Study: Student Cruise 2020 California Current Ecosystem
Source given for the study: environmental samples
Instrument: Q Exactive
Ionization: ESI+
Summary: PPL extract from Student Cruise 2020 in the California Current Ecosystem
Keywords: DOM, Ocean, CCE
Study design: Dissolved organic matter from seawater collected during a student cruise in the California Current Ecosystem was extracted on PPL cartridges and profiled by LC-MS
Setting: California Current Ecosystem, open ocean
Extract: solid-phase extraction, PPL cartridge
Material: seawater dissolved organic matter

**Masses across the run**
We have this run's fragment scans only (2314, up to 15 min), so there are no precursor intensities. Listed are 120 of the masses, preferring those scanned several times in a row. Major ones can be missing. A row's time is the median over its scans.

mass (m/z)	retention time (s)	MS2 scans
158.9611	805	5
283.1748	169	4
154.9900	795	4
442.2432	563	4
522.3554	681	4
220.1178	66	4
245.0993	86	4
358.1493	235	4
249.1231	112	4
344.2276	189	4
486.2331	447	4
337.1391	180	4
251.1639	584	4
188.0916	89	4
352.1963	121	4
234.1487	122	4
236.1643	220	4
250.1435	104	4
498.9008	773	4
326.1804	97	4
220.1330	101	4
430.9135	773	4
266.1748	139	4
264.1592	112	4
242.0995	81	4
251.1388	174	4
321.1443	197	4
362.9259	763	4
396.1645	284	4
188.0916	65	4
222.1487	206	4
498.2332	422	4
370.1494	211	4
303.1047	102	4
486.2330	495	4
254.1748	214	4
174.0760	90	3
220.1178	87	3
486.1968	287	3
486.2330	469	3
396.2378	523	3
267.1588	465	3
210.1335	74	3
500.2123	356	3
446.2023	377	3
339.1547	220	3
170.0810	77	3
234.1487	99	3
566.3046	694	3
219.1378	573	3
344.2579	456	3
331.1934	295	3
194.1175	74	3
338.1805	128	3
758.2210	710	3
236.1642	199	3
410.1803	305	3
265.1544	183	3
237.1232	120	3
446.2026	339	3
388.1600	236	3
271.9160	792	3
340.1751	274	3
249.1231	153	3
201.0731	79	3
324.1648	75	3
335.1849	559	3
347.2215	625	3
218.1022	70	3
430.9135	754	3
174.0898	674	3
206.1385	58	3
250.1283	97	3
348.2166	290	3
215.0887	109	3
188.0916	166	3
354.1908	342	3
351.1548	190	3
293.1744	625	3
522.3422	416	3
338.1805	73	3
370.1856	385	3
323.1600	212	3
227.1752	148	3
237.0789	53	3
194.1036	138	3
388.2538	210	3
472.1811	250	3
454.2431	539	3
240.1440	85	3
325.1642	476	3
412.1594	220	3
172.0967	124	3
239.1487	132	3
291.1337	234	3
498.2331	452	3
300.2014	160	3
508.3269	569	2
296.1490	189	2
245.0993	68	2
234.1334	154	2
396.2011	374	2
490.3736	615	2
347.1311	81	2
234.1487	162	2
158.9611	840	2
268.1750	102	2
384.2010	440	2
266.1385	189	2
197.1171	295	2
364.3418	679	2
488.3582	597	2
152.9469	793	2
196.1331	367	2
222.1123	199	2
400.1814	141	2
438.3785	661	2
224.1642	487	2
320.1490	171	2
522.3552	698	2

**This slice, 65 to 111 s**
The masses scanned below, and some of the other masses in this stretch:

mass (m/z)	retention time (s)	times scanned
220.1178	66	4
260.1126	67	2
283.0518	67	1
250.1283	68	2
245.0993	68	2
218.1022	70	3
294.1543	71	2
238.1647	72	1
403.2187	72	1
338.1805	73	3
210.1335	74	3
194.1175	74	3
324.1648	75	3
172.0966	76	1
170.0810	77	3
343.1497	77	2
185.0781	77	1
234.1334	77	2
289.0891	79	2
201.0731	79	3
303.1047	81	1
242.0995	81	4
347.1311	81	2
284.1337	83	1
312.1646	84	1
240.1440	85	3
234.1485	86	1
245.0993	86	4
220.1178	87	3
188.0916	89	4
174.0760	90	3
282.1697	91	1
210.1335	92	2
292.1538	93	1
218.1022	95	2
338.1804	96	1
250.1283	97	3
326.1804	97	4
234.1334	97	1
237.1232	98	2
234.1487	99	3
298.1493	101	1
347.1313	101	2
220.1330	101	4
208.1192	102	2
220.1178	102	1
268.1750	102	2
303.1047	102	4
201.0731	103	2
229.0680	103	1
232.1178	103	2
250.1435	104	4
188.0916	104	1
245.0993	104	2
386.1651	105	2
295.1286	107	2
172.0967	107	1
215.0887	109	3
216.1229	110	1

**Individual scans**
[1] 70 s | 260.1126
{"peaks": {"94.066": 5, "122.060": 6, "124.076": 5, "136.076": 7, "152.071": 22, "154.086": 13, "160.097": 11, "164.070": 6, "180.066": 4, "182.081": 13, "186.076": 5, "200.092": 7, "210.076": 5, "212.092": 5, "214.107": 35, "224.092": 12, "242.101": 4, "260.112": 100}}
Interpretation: Precursor loses 2 H2O to 224.092, CH2O2 to 214.107, C2H4O2 to 200.092. By mass alone: 160.097 C7H14NO3+, 154.086 C8H12NO2+, 152.071 C8H10NO2+, 136.076 C8H10NO+, 124.076 C7H10NO+, 122.060 C7H8NO+, 94.066 C6H8N+.

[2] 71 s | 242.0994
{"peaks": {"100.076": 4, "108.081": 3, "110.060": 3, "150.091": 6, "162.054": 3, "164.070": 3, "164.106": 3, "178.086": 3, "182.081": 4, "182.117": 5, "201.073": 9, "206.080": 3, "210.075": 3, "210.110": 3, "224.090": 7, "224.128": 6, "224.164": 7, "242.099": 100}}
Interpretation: Ion formula probably C9H17NNaO5+. This scan alone may not settle the call.
Peaks:
  100.076 = C5H10NO+
  108.081 = C7H10N+
  110.060 = C6H8NO+
  150.091 = C9H12NO+
  182.081 = C9H12NO3+
  201.073 = C7H14NaO5+
  210.075 = C8H13NNaO4+
  224.090 = C9H15NNaO4+
  242.099 = C9H17NNaO5+ precursor

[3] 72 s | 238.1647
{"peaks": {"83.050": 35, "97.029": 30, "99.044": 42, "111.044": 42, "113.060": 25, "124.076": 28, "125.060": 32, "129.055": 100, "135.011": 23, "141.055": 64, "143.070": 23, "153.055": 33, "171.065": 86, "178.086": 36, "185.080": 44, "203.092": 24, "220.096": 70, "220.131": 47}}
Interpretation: Ion formula probably C10H24NO5+. Another ion of the same compound would help confirm this.
Peaks:
  83.050 = C5H7O+
  97.029 = C5H5O2+
  99.044 = C5H7O2+
  111.044 = C6H7O2+
  113.060 = C6H9O2+
  124.076 = C7H10NO+
  125.060 = C7H9O2+
  129.055 = C6H9O3+
  143.070 = C7H11O3+

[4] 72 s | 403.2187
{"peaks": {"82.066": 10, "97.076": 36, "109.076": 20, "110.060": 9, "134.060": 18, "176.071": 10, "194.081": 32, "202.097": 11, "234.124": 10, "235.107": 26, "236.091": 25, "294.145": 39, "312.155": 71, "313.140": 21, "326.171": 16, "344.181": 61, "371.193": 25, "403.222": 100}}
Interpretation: Precursor loses CH4O to 371.193. By mass alone: 110.060 C6H8NO+, 109.076 C6H9N2+, 97.076 C5H9N2+, 82.066 C5H8N+.

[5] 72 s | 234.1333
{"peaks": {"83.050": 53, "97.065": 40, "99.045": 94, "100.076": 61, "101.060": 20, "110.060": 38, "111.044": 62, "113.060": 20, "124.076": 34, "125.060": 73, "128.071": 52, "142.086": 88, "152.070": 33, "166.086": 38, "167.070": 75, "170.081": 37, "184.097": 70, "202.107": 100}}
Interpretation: Tentatively N-(4-hydroxy-2,5-dimethoxy-6-methyloxan-3-yl)acetamide, COC1OC(C)C(OC)C(O)C1NC(C)=O or a related isomer (C10H19NO5, [M+H]+). Class: Organooxygen compounds.
Peaks:
  83.050 = C5H7O+
  97.065 = C6H9O+
  99.045 = C5H7O2+
  100.076 = C5H10NO+
  101.060 = C5H9O2+
  110.060 = C6H8NO+
  111.044 = C6H7O2+
  113.060 = C6H9O2+
  124.076 = C7H10NO+
  125.060 = C7H9O2+
  128.071 = C6H10NO2+
  142.086 = C7H12NO2+
  152.070 = C8H10NO2+
  166.086 = C9H12NO2+
  167.070 = C9H11O3+
  170.081 = C8H12NO3+
  184.097 = C9H14NO3+
  202.107 = C9H16NO4+

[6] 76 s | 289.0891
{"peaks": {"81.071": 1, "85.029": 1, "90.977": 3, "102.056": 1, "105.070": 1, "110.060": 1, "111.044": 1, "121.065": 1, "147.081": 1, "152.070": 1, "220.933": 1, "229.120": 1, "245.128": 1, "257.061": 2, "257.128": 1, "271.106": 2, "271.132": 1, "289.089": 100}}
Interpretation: Composition C10H18NaO8+; not identified further. Another ion of the same compound would help confirm this.

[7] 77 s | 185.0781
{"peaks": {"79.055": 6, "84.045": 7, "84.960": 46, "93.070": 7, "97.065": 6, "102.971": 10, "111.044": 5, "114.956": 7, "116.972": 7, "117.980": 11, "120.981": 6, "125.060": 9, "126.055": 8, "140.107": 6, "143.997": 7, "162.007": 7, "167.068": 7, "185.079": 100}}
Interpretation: Ion formula probably C7H14NaO4+. This spectrum alone may not be enough to confirm it.

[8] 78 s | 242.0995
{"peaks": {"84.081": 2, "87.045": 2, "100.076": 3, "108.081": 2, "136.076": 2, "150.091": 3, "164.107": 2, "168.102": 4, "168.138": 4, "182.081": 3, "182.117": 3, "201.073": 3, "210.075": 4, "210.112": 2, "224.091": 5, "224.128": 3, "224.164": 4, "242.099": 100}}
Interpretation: Ion formula probably C9H17NNaO5+. This scan alone may not settle the call.
Peaks:
  84.081 = C5H10N+
  87.045 = C4H7O2+
  100.076 = C5H10NO+
  108.081 = C7H10N+
  136.076 = C8H10NO+
  150.091 = C9H12NO+
  168.102 = C9H14NO2+
  182.081 = C9H12NO3+
  201.073 = C7H14NaO5+
  210.075 = C8H13NNaO4+
  242.099 = C9H17NNaO5+ precursor

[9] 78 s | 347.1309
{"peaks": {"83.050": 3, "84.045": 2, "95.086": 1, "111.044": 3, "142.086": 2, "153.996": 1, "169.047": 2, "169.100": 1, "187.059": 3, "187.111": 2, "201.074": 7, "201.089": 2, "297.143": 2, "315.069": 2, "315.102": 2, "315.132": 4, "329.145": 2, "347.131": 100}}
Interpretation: Precursor loses C6H10O4 to 201.074. By mass alone: 111.044 C6H7O2+, 95.086 C7H11+, 84.045 C4H6NO+.

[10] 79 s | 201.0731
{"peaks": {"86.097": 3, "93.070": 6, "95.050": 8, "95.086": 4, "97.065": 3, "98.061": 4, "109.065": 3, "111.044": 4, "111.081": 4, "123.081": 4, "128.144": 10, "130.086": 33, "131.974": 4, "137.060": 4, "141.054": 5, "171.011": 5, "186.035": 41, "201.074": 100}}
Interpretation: Ion C7H14NaO5+, likely [M+Na]+ of C7H14O5; structure open.

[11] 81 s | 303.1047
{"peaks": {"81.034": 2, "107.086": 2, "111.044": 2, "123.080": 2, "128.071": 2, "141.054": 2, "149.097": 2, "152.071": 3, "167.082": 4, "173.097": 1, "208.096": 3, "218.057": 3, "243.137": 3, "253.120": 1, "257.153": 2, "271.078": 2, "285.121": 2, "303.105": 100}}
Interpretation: Ion formula probably C11H20NaO8+. Another ion of the same compound would help confirm this.

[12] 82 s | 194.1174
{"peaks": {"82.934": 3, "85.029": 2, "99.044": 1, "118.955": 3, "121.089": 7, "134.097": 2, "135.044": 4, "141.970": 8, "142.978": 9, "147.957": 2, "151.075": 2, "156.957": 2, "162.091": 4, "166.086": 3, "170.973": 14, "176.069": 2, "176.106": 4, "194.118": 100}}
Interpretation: Composition C11H16NO2+; not identified further.

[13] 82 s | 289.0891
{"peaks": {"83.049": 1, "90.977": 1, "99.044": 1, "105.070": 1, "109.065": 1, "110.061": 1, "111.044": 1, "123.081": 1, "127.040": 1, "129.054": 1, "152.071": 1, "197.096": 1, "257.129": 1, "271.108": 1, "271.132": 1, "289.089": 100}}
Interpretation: Composition C10H18NaO8+; not identified further. Another ion of the same compound would help confirm this.

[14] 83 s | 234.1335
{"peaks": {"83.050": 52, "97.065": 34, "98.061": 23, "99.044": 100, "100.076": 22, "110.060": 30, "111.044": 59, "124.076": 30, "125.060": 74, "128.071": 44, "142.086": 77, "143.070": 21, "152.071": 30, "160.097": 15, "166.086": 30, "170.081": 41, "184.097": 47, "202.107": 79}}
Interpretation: Tentatively N-(4-hydroxy-2,5-dimethoxy-6-methyloxan-3-yl)acetamide, COC1OC(C)C(OC)C(O)C1NC(C)=O or a related isomer (C10H19NO5, [M+H]+). Class: Organooxygen compounds.
Peaks:
  83.050 = C5H7O+
  97.065 = C6H9O+
  98.061 = C5H8NO+
  99.044 = C5H7O2+
  100.076 = C5H10NO+
  110.060 = C6H8NO+
  111.044 = C6H7O2+
  124.076 = C7H10NO+
  125.060 = C7H9O2+
  128.071 = C6H10NO2+
  142.086 = C7H12NO2+
  143.070 = C7H11O3+
  152.071 = C8H10NO2+
  160.097 = C7H14NO3+
  166.086 = C9H12NO2+
  170.081 = C8H12NO3+
  184.097 = C9H14NO3+
  202.107 = C9H16NO4+

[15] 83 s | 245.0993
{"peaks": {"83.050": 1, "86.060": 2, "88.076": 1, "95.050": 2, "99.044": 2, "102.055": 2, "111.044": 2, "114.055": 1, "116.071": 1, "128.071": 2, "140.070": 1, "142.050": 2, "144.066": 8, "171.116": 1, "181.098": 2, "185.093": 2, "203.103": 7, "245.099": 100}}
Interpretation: Ion formula probably C9H18NaO6+. This scan alone may not settle the call.

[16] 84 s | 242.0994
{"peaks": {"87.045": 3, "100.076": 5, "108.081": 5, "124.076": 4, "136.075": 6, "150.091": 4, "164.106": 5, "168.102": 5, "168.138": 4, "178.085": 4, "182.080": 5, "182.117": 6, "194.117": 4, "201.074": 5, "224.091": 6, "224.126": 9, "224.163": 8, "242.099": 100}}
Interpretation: Ion formula probably C9H17NNaO5+. This scan alone may not settle the call.
Peaks:
  87.045 = C4H7O2+
  100.076 = C5H10NO+
  108.081 = C7H10N+
  124.076 = C7H10NO+
  136.075 = C8H10NO+
  150.091 = C9H12NO+
  168.102 = C9H14NO2+
  178.085 = C8H13NNaO2+
  201.074 = C7H14NaO5+
  242.099 = C9H17NNaO5+ precursor

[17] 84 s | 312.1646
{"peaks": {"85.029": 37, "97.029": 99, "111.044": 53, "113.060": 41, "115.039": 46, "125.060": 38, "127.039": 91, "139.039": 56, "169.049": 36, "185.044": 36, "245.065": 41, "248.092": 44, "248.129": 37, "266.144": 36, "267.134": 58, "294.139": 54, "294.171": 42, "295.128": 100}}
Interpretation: Ion formula probably C12H26NO8+. Another ion of the same compound would help confirm this.
Peaks:
  85.029 = C4H5O2+
  97.029 = C5H5O2+
  111.044 = C6H7O2+
  113.060 = C6H9O2+
  115.039 = C5H7O3+
  125.060 = C7H9O2+
  127.039 = C6H7O3+
  139.039 = C7H7O3+
  169.049 = C8H9O4+

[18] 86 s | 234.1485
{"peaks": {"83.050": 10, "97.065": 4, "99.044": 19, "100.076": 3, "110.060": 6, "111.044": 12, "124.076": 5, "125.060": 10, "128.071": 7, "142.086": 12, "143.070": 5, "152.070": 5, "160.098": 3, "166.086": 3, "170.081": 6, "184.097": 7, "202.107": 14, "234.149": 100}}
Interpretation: Composition C14H20NO2+; not identified further. This scan alone may not settle the call.
Peaks:
  83.050 = C5H7O+
  97.065 = C6H9O+
  99.044 = C5H7O2+
  100.076 = C5H10NO+
  110.060 = C6H8NO+
  111.044 = C6H7O2+
  124.076 = C7H10NO+
  125.060 = C7H9O2+
  128.071 = C6H10NO2+
  142.086 = C7H12NO2+
  152.070 = C8H10NO2+
  166.086 = C9H12NO2+
  234.149 = C14H20NO2+ precursor

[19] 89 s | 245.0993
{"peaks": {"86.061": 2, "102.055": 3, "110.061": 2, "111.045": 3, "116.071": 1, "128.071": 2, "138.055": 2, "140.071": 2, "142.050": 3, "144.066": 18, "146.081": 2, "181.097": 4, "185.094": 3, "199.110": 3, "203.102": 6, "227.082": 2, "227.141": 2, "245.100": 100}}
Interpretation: Ion formula probably C9H18NaO6+.

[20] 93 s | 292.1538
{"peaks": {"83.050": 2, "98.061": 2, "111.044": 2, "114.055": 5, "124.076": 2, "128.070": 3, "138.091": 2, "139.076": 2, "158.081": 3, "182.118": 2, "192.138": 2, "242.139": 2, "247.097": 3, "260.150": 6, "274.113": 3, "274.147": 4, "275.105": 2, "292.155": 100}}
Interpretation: Composition C16H22NO4+; not identified further. This scan alone may not settle the call.
Peaks:
  83.050 = C5H7O+
  98.061 = C5H8NO+
  111.044 = C6H7O2+
  114.055 = C5H8NO2+
  124.076 = C7H10NO+
  128.070 = C6H10NO2+
  138.091 = C8H12NO+
  139.076 = C8H11O2+
  158.081 = C7H12NO3+
  182.118 = C10H16NO2+
  192.138 = C12H18NO+
  242.139 = C12H20NO4+
  247.097 = C14H15O4+
  292.155 = C16H22NO4+ precursor

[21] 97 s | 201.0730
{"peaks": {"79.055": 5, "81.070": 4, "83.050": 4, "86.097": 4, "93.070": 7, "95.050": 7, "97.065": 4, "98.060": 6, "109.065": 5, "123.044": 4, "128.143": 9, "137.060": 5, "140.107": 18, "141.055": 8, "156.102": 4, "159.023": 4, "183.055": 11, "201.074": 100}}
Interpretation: No annotation.

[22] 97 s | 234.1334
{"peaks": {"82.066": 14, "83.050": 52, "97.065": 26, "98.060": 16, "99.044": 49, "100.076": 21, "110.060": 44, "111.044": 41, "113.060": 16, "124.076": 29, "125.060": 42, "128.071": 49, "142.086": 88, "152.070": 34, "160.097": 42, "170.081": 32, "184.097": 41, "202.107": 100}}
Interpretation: Tentatively N-(4-hydroxy-2,5-dimethoxy-6-methyloxan-3-yl)acetamide, COC1OC(C)C(OC)C(O)C1NC(C)=O or a related isomer (C10H19NO5, [M+H]+). Class: Organooxygen compounds.
Peaks:
  82.066 = C5H8N+
  83.050 = C5H7O+
  97.065 = C6H9O+
  98.060 = C5H8NO+
  99.044 = C5H7O2+
  100.076 = C5H10NO+
  110.060 = C6H8NO+
  111.044 = C6H7O2+
  113.060 = C6H9O2+
  124.076 = C7H10NO+
  125.060 = C7H9O2+
  128.071 = C6H10NO2+
  142.086 = C7H12NO2+
  152.070 = C8H10NO2+
  160.097 = C7H14NO3+
  170.081 = C8H12NO3+
  184.097 = C9H14NO3+
  202.107 = C9H16NO4+

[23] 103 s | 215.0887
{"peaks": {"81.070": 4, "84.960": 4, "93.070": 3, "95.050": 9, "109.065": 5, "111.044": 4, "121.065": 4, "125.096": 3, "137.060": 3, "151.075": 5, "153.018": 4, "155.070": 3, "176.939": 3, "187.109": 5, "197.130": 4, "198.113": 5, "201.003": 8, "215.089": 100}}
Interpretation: Ion formula probably C8H16NaO5+. This scan alone may not settle the call.

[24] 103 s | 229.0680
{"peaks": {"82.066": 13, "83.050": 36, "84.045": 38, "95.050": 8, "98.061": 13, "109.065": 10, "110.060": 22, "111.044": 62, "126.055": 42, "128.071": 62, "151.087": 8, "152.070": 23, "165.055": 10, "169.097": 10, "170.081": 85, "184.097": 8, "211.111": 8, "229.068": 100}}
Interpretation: Ion formula probably C8H14NaO6+. Another ion of the same compound would help confirm this.

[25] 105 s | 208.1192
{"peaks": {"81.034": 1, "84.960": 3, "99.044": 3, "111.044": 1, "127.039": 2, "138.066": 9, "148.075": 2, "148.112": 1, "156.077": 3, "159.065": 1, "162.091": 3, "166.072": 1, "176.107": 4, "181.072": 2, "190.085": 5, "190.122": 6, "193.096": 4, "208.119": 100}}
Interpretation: Ion formula probably C9H14N5O+. This spectrum alone may not be enough to confirm it.

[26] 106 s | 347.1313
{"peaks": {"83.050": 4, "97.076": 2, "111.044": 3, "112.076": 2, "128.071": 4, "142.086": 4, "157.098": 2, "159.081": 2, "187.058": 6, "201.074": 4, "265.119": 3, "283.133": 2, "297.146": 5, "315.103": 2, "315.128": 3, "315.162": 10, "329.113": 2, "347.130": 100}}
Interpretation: Precursor loses C6H10O4 to 201.074. By mass alone: 142.086 C7H12NO2+, 128.071 C6H10NO2+, 112.076 C6H10NO+, 111.044 C6H7O2+, 97.076 C5H9N2+, 83.050 C5H7O+.

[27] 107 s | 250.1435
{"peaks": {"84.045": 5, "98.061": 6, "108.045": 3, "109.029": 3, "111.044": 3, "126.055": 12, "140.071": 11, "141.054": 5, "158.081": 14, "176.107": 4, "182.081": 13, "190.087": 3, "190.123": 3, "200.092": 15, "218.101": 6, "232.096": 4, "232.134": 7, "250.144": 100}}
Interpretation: Composition C14H20NO3+; not identified further.
Peaks:
  84.045 = C4H6NO+
  98.061 = C5H8NO+
  108.045 = C6H6NO+
  109.029 = C6H5O2+
  111.044 = C6H7O2+
  126.055 = C6H8NO2+
  140.071 = C7H10NO2+
  141.054 = C7H9O3+
  158.081 = C7H12NO3+
  176.107 = C11H14NO+
  182.081 = C9H12NO3+
  190.087 = C11H12NO2+
  190.123 = C12H16NO+
  232.134 = C14H18NO2+
  250.144 = C14H20NO3+ precursor

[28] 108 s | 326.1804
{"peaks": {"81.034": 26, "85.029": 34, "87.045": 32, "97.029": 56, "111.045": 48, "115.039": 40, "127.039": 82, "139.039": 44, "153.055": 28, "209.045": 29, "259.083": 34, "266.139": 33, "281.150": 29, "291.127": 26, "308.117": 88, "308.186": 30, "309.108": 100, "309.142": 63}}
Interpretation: By mass alone: 153.055 C8H9O3+, 139.039 C7H7O3+, 127.039 C6H7O3+, 115.039 C5H7O3+, 111.045 C6H7O2+, 97.029 C5H5O2+, 87.045 C4H7O2+, 85.029 C4H5O2+, 81.034 C5H5O+.

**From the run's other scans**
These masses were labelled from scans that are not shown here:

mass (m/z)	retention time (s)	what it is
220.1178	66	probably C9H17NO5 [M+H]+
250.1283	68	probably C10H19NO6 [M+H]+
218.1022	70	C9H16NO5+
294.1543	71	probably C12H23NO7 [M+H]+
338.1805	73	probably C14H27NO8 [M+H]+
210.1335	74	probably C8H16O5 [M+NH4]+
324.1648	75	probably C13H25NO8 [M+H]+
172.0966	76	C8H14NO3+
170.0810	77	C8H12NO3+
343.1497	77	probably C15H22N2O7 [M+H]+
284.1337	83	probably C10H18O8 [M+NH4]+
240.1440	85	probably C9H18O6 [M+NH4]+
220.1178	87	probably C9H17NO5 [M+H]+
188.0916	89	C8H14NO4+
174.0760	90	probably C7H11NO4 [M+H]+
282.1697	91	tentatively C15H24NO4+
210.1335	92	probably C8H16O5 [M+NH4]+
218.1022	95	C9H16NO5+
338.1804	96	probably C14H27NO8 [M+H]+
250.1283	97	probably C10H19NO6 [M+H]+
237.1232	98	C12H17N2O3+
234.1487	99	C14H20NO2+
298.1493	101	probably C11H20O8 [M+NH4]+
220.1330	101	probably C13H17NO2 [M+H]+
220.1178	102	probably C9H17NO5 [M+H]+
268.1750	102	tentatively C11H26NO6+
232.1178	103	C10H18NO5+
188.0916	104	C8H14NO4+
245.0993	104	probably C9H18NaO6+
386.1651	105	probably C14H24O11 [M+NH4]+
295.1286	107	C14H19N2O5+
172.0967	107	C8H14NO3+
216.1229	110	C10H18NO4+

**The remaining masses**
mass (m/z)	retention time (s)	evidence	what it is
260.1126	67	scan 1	not assigned
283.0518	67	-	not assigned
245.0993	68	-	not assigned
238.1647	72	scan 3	tentatively C10H24NO5+
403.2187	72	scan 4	not assigned
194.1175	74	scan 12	probably C11H16NO2+
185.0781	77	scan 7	tentatively C7H14NaO4+
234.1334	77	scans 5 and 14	tentatively N-(4-hydroxy-2,5-dimethoxy-6-methyloxan-3-yl)acetamide or an isomer, C10H19NO5 [M+H]+
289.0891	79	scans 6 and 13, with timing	probably [M+Na]+ of the molecule that gives 284.1337 (C10H18O8)
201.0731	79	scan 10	probably C7H14O5 [M+Na]+
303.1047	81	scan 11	tentatively C11H20NaO8+
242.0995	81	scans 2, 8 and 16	tentatively C9H17NNaO5+
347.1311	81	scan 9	not assigned
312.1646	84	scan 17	tentatively C12H26NO8+
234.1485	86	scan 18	probably C14H20NO2+
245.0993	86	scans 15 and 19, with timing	probably [M+Na]+ of the molecule that gives 240.1440 (C9H18O6)
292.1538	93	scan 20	probably C16H22NO4+
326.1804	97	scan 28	not assigned
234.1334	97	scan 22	tentatively N-(4-hydroxy-2,5-dimethoxy-6-methyloxan-3-yl)acetamide or an isomer, C10H19NO5 [M+H]+
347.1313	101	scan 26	not assigned
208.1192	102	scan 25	tentatively C9H14N5O+
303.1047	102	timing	probably [M+Na]+ of the molecule that gives 298.1493 (C11H20O8)
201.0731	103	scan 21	not assigned
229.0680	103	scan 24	tentatively C8H14NaO6+
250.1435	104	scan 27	C14H20NO3+
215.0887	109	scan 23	tentatively C8H16NaO5+

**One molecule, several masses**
- At 83 s, 2 masses probably come from one molecule, C10H18O8: 284.1337 [M+NH4]+ and 289.0891 [M+Na]+.
- At 85 s, 2 masses probably come from one molecule, C9H18O6: 240.1440 [M+NH4]+ and 245.0993 [M+Na]+.
- At 101 s, 2 masses probably come from one molecule, C11H20O8: 298.1493 [M+NH4]+ and 303.1047 [M+Na]+.